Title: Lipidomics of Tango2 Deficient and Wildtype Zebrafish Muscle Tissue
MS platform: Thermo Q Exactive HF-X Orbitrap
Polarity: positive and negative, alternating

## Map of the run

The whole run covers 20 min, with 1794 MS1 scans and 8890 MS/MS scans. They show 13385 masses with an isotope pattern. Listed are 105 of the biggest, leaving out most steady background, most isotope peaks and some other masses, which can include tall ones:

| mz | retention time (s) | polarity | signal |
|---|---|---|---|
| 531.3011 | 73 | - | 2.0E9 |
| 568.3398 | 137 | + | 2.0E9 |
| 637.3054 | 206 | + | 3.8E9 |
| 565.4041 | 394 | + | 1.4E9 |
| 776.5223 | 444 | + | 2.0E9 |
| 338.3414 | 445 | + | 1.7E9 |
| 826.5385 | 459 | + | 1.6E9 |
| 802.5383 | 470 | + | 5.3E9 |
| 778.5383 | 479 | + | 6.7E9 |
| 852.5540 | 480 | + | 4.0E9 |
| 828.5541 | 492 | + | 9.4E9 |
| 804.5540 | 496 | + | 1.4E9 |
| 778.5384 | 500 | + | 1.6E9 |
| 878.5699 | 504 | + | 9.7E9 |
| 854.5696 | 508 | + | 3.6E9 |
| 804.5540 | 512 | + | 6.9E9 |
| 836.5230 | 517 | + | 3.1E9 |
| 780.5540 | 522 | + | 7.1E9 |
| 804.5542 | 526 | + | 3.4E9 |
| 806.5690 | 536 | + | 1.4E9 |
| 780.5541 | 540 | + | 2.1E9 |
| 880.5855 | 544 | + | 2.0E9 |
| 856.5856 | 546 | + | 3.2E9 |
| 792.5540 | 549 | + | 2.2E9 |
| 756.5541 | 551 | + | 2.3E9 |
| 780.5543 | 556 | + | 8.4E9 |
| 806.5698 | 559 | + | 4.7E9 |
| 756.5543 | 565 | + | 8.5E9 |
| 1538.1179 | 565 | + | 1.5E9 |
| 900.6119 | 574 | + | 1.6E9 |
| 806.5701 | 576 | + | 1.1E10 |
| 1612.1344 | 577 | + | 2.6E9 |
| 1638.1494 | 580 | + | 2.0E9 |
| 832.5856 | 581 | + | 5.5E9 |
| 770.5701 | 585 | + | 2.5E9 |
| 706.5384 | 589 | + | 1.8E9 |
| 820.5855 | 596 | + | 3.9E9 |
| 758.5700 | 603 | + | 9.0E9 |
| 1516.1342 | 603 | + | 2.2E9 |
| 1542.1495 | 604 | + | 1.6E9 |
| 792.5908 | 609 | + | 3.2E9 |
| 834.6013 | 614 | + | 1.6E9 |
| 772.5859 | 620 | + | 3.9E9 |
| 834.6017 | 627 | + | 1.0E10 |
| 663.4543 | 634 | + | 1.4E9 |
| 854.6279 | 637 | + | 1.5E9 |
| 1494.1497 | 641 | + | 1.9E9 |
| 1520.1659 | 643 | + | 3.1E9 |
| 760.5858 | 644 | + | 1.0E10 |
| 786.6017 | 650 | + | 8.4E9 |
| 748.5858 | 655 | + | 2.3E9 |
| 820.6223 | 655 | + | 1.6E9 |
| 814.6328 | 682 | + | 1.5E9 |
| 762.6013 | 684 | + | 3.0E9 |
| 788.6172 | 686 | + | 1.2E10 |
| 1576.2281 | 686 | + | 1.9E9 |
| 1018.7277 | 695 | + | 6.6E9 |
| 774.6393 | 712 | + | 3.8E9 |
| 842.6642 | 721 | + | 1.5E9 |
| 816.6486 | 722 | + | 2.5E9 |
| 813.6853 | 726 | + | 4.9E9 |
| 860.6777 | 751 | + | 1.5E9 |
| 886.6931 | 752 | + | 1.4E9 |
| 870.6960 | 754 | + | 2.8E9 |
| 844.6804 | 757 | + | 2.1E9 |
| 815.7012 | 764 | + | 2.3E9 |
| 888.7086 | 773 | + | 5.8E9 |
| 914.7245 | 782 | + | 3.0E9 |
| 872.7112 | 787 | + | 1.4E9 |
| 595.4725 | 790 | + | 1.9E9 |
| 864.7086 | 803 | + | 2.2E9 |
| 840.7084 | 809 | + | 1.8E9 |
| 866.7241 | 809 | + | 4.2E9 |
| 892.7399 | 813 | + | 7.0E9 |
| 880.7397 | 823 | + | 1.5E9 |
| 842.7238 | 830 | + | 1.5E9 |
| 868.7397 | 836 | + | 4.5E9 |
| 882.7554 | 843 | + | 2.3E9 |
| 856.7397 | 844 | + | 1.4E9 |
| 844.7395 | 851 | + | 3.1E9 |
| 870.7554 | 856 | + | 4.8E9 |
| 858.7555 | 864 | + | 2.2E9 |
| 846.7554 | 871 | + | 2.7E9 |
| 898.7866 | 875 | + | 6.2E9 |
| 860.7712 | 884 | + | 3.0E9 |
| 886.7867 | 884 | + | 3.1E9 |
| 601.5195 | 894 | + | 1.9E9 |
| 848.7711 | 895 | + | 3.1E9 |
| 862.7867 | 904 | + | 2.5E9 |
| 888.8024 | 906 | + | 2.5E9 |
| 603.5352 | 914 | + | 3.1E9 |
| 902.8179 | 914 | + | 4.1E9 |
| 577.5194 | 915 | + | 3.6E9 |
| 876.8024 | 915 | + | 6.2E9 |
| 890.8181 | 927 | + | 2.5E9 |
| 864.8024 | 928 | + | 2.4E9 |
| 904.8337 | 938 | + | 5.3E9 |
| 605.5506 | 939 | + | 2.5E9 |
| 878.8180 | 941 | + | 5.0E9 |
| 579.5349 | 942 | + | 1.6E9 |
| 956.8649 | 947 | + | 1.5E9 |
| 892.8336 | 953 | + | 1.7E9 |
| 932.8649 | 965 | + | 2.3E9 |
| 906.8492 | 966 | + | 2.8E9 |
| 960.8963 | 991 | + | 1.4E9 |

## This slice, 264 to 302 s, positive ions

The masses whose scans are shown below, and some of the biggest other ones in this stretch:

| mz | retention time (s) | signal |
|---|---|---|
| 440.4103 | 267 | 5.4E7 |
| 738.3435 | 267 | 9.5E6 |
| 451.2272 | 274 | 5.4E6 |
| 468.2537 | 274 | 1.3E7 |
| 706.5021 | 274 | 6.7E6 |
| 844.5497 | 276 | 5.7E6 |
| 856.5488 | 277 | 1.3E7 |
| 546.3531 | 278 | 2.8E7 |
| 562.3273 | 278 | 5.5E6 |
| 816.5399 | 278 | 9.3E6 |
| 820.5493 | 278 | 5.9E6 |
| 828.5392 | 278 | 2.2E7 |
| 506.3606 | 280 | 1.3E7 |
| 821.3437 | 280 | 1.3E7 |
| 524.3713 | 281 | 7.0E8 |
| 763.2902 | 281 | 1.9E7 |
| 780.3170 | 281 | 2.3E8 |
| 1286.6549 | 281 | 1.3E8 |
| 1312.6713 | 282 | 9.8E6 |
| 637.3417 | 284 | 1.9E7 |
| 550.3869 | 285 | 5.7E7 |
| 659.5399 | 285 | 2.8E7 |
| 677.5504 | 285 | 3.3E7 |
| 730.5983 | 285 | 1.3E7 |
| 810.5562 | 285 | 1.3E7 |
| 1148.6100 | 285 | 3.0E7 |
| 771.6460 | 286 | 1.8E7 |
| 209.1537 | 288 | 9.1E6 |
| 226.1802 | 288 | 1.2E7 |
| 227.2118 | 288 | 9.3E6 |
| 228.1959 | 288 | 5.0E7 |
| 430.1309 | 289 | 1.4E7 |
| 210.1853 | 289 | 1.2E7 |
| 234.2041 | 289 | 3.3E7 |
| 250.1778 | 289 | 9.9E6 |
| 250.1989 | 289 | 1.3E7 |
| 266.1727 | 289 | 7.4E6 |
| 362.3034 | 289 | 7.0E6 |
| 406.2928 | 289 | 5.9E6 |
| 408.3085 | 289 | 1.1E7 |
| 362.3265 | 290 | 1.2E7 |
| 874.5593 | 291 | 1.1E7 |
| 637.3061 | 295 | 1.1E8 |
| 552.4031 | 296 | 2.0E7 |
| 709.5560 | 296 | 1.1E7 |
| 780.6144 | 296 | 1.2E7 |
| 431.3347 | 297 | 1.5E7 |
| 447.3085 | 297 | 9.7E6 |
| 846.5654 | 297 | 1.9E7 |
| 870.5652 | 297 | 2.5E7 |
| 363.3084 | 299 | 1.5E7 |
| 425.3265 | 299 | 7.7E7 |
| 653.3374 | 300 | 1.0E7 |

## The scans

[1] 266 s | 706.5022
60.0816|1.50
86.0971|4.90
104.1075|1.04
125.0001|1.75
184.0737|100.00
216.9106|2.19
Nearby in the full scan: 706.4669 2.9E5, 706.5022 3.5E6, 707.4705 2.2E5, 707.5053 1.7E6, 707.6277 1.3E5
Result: Candidate ion formulas, none certain: C37H73NO9P+, score 0.87. Top candidate: [M+H]+ of C37H72NO9P. If C37H73NO9P+: assigned ions: 184.0737 C5H15NO4P+, 86.0971 C5H12N+.

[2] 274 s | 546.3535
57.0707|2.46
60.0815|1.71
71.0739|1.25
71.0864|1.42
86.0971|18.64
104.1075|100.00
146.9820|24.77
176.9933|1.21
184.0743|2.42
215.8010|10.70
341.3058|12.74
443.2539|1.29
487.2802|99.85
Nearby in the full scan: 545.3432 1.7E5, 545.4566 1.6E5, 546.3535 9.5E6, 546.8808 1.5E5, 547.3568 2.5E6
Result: Ion C26H54NNaO7P+, likely [M+Na]+ of C26H54NO7P; structure open. Confidence 0.97.
Peak formulas, by exact mass: m/z 487.2802 C23H45NaO7P+ (loss of C3H9N) | m/z 341.3058 C21H41O3+ | m/z 146.9820 C2H5NaO4P+ | m/z 104.1075 C5H14NO+ | m/z 86.0971 C5H12N+

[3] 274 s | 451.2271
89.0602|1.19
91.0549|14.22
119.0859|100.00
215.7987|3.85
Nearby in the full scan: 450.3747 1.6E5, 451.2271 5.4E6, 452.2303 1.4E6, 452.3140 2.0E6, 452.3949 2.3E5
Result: Best ion formula, uncertain: C31H31O3+. Confidence 0.53.
Peak formulas, by exact mass: m/z 119.0859 C9H11+ | m/z 91.0549 C7H7+

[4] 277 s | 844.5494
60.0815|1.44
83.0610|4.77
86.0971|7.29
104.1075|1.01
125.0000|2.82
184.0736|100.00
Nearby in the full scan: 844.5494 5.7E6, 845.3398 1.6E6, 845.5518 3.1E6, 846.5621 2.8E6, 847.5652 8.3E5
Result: Best ion formula, uncertain: C46H80NNaO9P+. Confidence 0.64.
Peak formulas, by exact mass: m/z 86.0971 C5H12N+

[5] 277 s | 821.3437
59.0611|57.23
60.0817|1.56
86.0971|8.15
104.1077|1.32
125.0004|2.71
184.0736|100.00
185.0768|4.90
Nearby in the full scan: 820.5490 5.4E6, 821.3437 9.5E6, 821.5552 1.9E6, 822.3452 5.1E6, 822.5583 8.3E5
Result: Small ions: 86.0971 C5H12N+, 59.0611 C2H7N2+.

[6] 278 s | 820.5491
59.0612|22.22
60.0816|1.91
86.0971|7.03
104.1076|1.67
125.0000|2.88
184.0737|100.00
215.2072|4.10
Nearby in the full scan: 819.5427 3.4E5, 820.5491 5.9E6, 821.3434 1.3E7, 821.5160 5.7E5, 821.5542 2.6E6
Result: Likely the lipid PC 38:7;O (C46H78NO9P, [M+H]+). Confidence 0.87.
Peak formulas, by exact mass: m/z 184.0737 C5H15NO4P+ | m/z 86.0971 C5H12N+

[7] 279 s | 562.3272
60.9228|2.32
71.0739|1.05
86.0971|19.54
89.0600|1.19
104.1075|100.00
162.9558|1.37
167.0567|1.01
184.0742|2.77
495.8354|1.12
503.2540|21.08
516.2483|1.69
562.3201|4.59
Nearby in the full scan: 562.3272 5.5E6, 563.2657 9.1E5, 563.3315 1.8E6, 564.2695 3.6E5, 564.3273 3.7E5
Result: Appears at about the same time as scan 2, and together they fit one molecule, C26H54NO7P, as [M+Na]+ there and [M+K]+ here. Tentatively the lipid LPC 18:0 (C26H54NO7P, [M+K]+). Confidence 0.56.
Peak formulas, by exact mass: m/z 503.2540 C23H45KO7P+ (loss of C3H9N) | m/z 104.1075 C5H14NO+ | m/z 86.0971 C5H12N+

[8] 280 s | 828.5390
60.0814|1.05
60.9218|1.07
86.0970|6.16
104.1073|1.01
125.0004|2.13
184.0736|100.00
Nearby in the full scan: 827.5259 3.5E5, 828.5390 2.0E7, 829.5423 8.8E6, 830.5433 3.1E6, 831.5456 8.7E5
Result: Best ion formula, uncertain: C44H79NO11P+. Confidence 0.87.
Peak formulas, by exact mass: m/z 184.0736 C5H15NO4P+ | m/z 86.0970 C5H12N+

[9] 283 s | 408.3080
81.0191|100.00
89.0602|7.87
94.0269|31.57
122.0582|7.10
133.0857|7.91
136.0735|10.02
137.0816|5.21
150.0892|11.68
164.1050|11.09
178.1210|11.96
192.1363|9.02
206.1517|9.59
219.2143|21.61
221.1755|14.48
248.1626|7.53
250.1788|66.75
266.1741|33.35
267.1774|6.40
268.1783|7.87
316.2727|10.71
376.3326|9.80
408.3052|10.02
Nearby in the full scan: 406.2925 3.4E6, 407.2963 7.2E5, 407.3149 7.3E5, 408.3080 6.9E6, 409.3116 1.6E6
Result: Small ions: 137.0816 C5H13O4+, 89.0602 C4H9O2+.

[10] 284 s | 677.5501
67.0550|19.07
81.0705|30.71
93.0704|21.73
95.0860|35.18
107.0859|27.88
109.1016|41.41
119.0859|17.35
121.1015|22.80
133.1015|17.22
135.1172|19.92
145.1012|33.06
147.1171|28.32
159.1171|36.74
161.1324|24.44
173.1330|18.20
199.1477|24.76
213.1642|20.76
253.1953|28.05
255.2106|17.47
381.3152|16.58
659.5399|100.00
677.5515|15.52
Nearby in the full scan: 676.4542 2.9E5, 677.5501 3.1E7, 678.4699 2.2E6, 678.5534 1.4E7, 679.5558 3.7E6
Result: Neutral losses: H2O to 659.5399. Small ions: 173.1330 C13H17+, 159.1171 C12H15+, 147.1171 C11H15+, 145.1012 C11H13+, 135.1172 C10H15+, 133.1015 C10H13+, 121.1015 C9H13+, 119.0859 C9H11+, 109.1016 C8H13+, 107.0859 C8H11+, 95.0860 C7H11+, 93.0704 C7H9+, 81.0705 C6H9+, 67.0550 C5H7+. Candidate ion formulas, none certain: C43H74NaO4+, score 0.09.

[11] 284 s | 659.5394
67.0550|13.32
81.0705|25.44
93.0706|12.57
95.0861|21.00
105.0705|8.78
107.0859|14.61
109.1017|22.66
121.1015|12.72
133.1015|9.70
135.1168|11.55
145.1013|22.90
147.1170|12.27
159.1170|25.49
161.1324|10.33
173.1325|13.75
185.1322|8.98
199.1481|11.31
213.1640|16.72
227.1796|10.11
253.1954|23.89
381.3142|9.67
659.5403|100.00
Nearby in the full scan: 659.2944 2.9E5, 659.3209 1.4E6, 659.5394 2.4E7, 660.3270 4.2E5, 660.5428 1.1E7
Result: Small ions: 159.1170 C12H15+, 147.1170 C11H15+, 145.1013 C11H13+, 135.1168 C10H15+, 133.1015 C10H13+, 121.1015 C9H13+, 109.1017 C8H13+, 107.0859 C8H11+, 105.0705 C8H9+, 95.0861 C7H11+, 93.0706 C7H9+, 81.0705 C6H9+, 67.0550 C5H7+.

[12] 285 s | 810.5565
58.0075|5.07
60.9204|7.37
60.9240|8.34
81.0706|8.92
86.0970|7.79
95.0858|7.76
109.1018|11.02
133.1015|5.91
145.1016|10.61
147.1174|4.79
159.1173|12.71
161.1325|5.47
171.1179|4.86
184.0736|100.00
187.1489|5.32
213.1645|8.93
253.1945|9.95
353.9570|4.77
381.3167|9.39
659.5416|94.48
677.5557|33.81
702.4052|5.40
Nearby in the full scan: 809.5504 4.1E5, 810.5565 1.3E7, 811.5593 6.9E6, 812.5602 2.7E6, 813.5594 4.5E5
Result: Small ions: 159.1173 C12H15+, 145.1016 C11H13+, 133.1015 C10H13+, 109.1018 C8H13+, 95.0858 C7H11+, 86.0970 C5H12N+, 81.0706 C6H9+.

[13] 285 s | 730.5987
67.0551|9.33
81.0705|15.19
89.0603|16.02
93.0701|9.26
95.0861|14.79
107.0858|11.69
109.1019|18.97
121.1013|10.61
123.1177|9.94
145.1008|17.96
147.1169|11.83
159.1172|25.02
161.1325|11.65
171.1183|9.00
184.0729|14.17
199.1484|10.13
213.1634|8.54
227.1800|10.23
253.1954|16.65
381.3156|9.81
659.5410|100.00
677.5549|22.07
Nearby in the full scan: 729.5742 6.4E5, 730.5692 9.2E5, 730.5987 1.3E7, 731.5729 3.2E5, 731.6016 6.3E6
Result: Best ion formula, uncertain: C45H80NO6+.
Peak formulas, by exact mass: m/z 677.5549 C45H73O4+ (loss of 2 H2O + NH3) | m/z 659.5410 C45H71O3+ | m/z 381.3156 C27H41O+ | m/z 253.1954 C19H25+ | m/z 227.1800 C17H23+ | m/z 199.1484 C15H19+ | m/z 171.1183 C13H15+ | m/z 161.1325 C12H17+ | m/z 159.1172 C12H15+ | m/z 147.1169 C11H15+ | m/z 123.1177 C9H15+ | m/z 121.1013 C9H13+ | m/z 109.1019 C8H13+ | m/z 107.0858 C8H11+ | m/z 95.0861 C7H11+ | m/z 93.0701 C7H9+ | m/z 81.0705 C6H9+ | m/z 67.0551 C5H7+

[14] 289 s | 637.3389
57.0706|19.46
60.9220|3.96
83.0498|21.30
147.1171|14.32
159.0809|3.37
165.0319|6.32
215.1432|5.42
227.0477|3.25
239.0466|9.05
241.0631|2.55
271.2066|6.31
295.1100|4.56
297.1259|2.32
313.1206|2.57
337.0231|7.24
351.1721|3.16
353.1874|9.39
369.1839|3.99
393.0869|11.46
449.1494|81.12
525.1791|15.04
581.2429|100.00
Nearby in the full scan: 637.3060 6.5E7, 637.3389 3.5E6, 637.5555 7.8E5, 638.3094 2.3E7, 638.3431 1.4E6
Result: Small ions: 147.1171 C11H15+, 83.0498 C5H7O+, 57.0706 C4H9+. The spectrum may be mixed.

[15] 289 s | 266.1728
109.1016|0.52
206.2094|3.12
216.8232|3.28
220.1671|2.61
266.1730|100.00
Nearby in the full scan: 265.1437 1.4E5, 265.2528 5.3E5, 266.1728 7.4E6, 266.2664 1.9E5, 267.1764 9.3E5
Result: Best ion formula, uncertain: C13H25NNaO3+. This scan alone may not settle the call.

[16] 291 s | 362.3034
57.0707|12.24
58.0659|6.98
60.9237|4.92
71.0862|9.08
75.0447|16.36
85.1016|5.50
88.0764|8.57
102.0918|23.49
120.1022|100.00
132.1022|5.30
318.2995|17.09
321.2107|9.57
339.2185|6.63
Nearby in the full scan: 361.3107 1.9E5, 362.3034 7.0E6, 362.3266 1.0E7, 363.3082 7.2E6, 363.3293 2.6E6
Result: Small ions: 120.1022 C5H14NO2+, 102.0918 C5H12NO+, 88.0764 C4H10NO+, 85.1016 C6H13+, 75.0447 C3H7O2+, 71.0862 C5H11+, 58.0659 C3H8N+, 57.0707 C4H9+. The spectrum may be mixed.

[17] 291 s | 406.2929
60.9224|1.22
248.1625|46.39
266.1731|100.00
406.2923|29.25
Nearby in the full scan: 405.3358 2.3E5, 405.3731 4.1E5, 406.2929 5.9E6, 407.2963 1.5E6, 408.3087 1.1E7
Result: Best ion formula, uncertain: C22H41NNaO4+. Confidence 0.65.
Peak formulas, by exact mass: m/z 406.2923 C22H41NNaO4+ precursor | m/z 266.1731 C13H25NNaO3+ | m/z 248.1625 C13H23NNaO2+

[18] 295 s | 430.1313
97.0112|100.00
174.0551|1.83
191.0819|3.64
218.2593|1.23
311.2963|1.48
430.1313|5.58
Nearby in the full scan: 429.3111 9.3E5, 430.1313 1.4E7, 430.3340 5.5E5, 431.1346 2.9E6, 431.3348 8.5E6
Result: Candidate ion formulas, none certain: C14H28N3O8S2+, score 0.09.

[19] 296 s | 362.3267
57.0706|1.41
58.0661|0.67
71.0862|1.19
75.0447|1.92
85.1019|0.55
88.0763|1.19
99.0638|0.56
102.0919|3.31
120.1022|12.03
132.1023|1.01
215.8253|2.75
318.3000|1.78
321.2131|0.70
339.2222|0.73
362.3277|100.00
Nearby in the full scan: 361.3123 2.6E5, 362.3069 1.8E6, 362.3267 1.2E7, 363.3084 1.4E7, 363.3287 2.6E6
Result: The ion is C20H44NO4+. Confidence 1.00.
Peak formulas, by exact mass: m/z 362.3277 C20H44NO4+ precursor | m/z 132.1023 C6H14NO2+ | m/z 120.1022 C5H14NO2+ | m/z 102.0919 C5H12NO+ | m/z 88.0763 C4H10NO+ | m/z 85.1019 C6H13+ | m/z 75.0447 C3H7O2+ | m/z 71.0862 C5H11+ | m/z 58.0661 C3H8N+ | m/z 57.0706 C4H9+

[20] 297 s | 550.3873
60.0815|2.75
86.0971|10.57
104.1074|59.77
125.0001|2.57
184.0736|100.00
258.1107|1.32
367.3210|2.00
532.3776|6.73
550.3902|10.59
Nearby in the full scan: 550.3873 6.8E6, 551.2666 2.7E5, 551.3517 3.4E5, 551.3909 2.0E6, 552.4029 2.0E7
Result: LPC 20:1, C28H56NO7P, [M+H]+; lysophosphatidylcholine by its class-specific fragments.
Peak formulas, by exact mass: m/z 550.3902 C28H57NO7P+ precursor | m/z 532.3776 C28H55NO6P+ (loss of H2O) | m/z 184.0736 C5H15NO4P+ | m/z 104.1074 C5H14NO+ | m/z 86.0971 C5H12N+

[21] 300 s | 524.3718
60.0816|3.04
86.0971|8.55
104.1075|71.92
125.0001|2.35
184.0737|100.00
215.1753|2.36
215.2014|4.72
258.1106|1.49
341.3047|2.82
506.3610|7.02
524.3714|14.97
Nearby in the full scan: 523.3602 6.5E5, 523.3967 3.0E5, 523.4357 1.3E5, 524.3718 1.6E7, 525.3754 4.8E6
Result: This mass peaks at the same time as that of scan 7, and the two masses fit one molecule, C26H54NO7P, as [M+K]+ there and [M+H]+ here. LPC 18:0, C26H54NO7P, [M+H]+; lysophosphatidylcholine by its class-specific fragments. The spectrum gives chain length, not branching or attachment site.
Peak formulas, by exact mass: m/z 524.3714 C26H55NO7P+ precursor | m/z 506.3610 C26H53NO6P+ (loss of H2O) | m/z 215.2014 C13H27O2+ | m/z 184.0737 C5H15NO4P+ | m/z 104.1075 C5H14NO+ | m/z 86.0971 C5H12N+

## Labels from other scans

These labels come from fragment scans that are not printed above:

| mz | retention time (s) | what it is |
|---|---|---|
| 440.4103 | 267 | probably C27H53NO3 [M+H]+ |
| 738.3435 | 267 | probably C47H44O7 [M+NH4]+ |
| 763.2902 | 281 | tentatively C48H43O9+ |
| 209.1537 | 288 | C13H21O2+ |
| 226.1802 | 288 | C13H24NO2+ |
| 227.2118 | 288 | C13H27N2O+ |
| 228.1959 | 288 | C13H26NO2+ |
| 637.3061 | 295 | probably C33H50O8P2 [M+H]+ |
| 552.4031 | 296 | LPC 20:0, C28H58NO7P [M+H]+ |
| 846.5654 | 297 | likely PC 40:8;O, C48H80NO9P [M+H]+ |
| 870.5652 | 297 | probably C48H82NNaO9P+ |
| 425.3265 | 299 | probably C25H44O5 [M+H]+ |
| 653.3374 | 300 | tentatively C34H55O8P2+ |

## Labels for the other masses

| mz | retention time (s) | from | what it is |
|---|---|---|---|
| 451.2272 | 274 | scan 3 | tentatively C31H31O3+ |
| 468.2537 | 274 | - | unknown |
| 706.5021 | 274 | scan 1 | unknown |
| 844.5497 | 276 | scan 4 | tentatively C46H80NNaO9P+ |
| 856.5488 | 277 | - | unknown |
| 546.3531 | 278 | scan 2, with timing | probably [M+Na]+ of the molecule that gives 524.3713 (LPC 18:0) |
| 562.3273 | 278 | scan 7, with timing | probably [M+K]+ of the molecule that gives 524.3713 (LPC 18:0) |
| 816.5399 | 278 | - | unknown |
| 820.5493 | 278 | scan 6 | likely PC 38:7;O, C46H78NO9P [M+H]+ |
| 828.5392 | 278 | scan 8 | tentatively C44H79NO11P+ |
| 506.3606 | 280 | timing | probably [M+H-H2O]+ of the molecule that gives 524.3713 (LPC 18:0) |
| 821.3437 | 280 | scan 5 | unknown |
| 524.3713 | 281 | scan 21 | LPC 18:0, C26H54NO7P [M+H]+ |
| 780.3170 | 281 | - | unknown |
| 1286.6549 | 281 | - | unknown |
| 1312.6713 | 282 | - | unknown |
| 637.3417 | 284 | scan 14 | unknown |
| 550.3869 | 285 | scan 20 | LPC 20:1, C28H56NO7P [M+H]+ |
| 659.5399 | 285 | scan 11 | unknown |
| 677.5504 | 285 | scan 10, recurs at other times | unknown (perhaps background, or a peak's tail) |
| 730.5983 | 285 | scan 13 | tentatively C45H80NO6+ |
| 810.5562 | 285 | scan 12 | unknown |
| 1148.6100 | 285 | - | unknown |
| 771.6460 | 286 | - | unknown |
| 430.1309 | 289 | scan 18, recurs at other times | unknown (perhaps background, or a peak's tail) |
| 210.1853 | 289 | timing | probably [M+H-H2O]+ of the molecule that gives 228.1959 (C13H25NO2) |
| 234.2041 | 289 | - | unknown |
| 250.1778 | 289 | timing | probably [M+Na]+ of the molecule that gives 228.1959 (C13H25NO2) |
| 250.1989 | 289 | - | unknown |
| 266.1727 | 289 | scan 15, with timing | C13H25NNaO3+, probably an in-source fragment of the molecule that gives 406.2928 (tentatively C22H41NNaO4+) |
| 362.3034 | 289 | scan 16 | unknown |
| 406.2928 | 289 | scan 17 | tentatively C22H41NNaO4+ |
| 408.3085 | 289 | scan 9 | unknown |
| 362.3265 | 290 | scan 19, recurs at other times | C20H44NO4+ (perhaps background, or a peak's tail) |
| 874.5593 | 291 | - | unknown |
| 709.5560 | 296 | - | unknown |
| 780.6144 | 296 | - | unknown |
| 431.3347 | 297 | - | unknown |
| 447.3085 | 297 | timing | probably [M+Na]+ of the molecule that gives 425.3265 (C25H44O5) |
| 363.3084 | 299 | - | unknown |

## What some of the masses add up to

- At 281 s, 4 masses probably come from one molecule, LPC 18:0 (C26H54NO7P): 524.3713 [M+H]+, 546.3531 [M+Na]+, 562.3273 [M+K]+ and 506.3606 [M+H-H2O]+.
- At 288 s, 3 masses probably come from one molecule, C13H25NO2: 228.1959 [M+H]+, 250.1778 [M+Na]+ and 210.1853 [M+H-H2O]+.
- At 299 s, 2 masses probably come from one molecule, C25H44O5: 425.3265 [M+H]+ and 447.3085 [M+Na]+.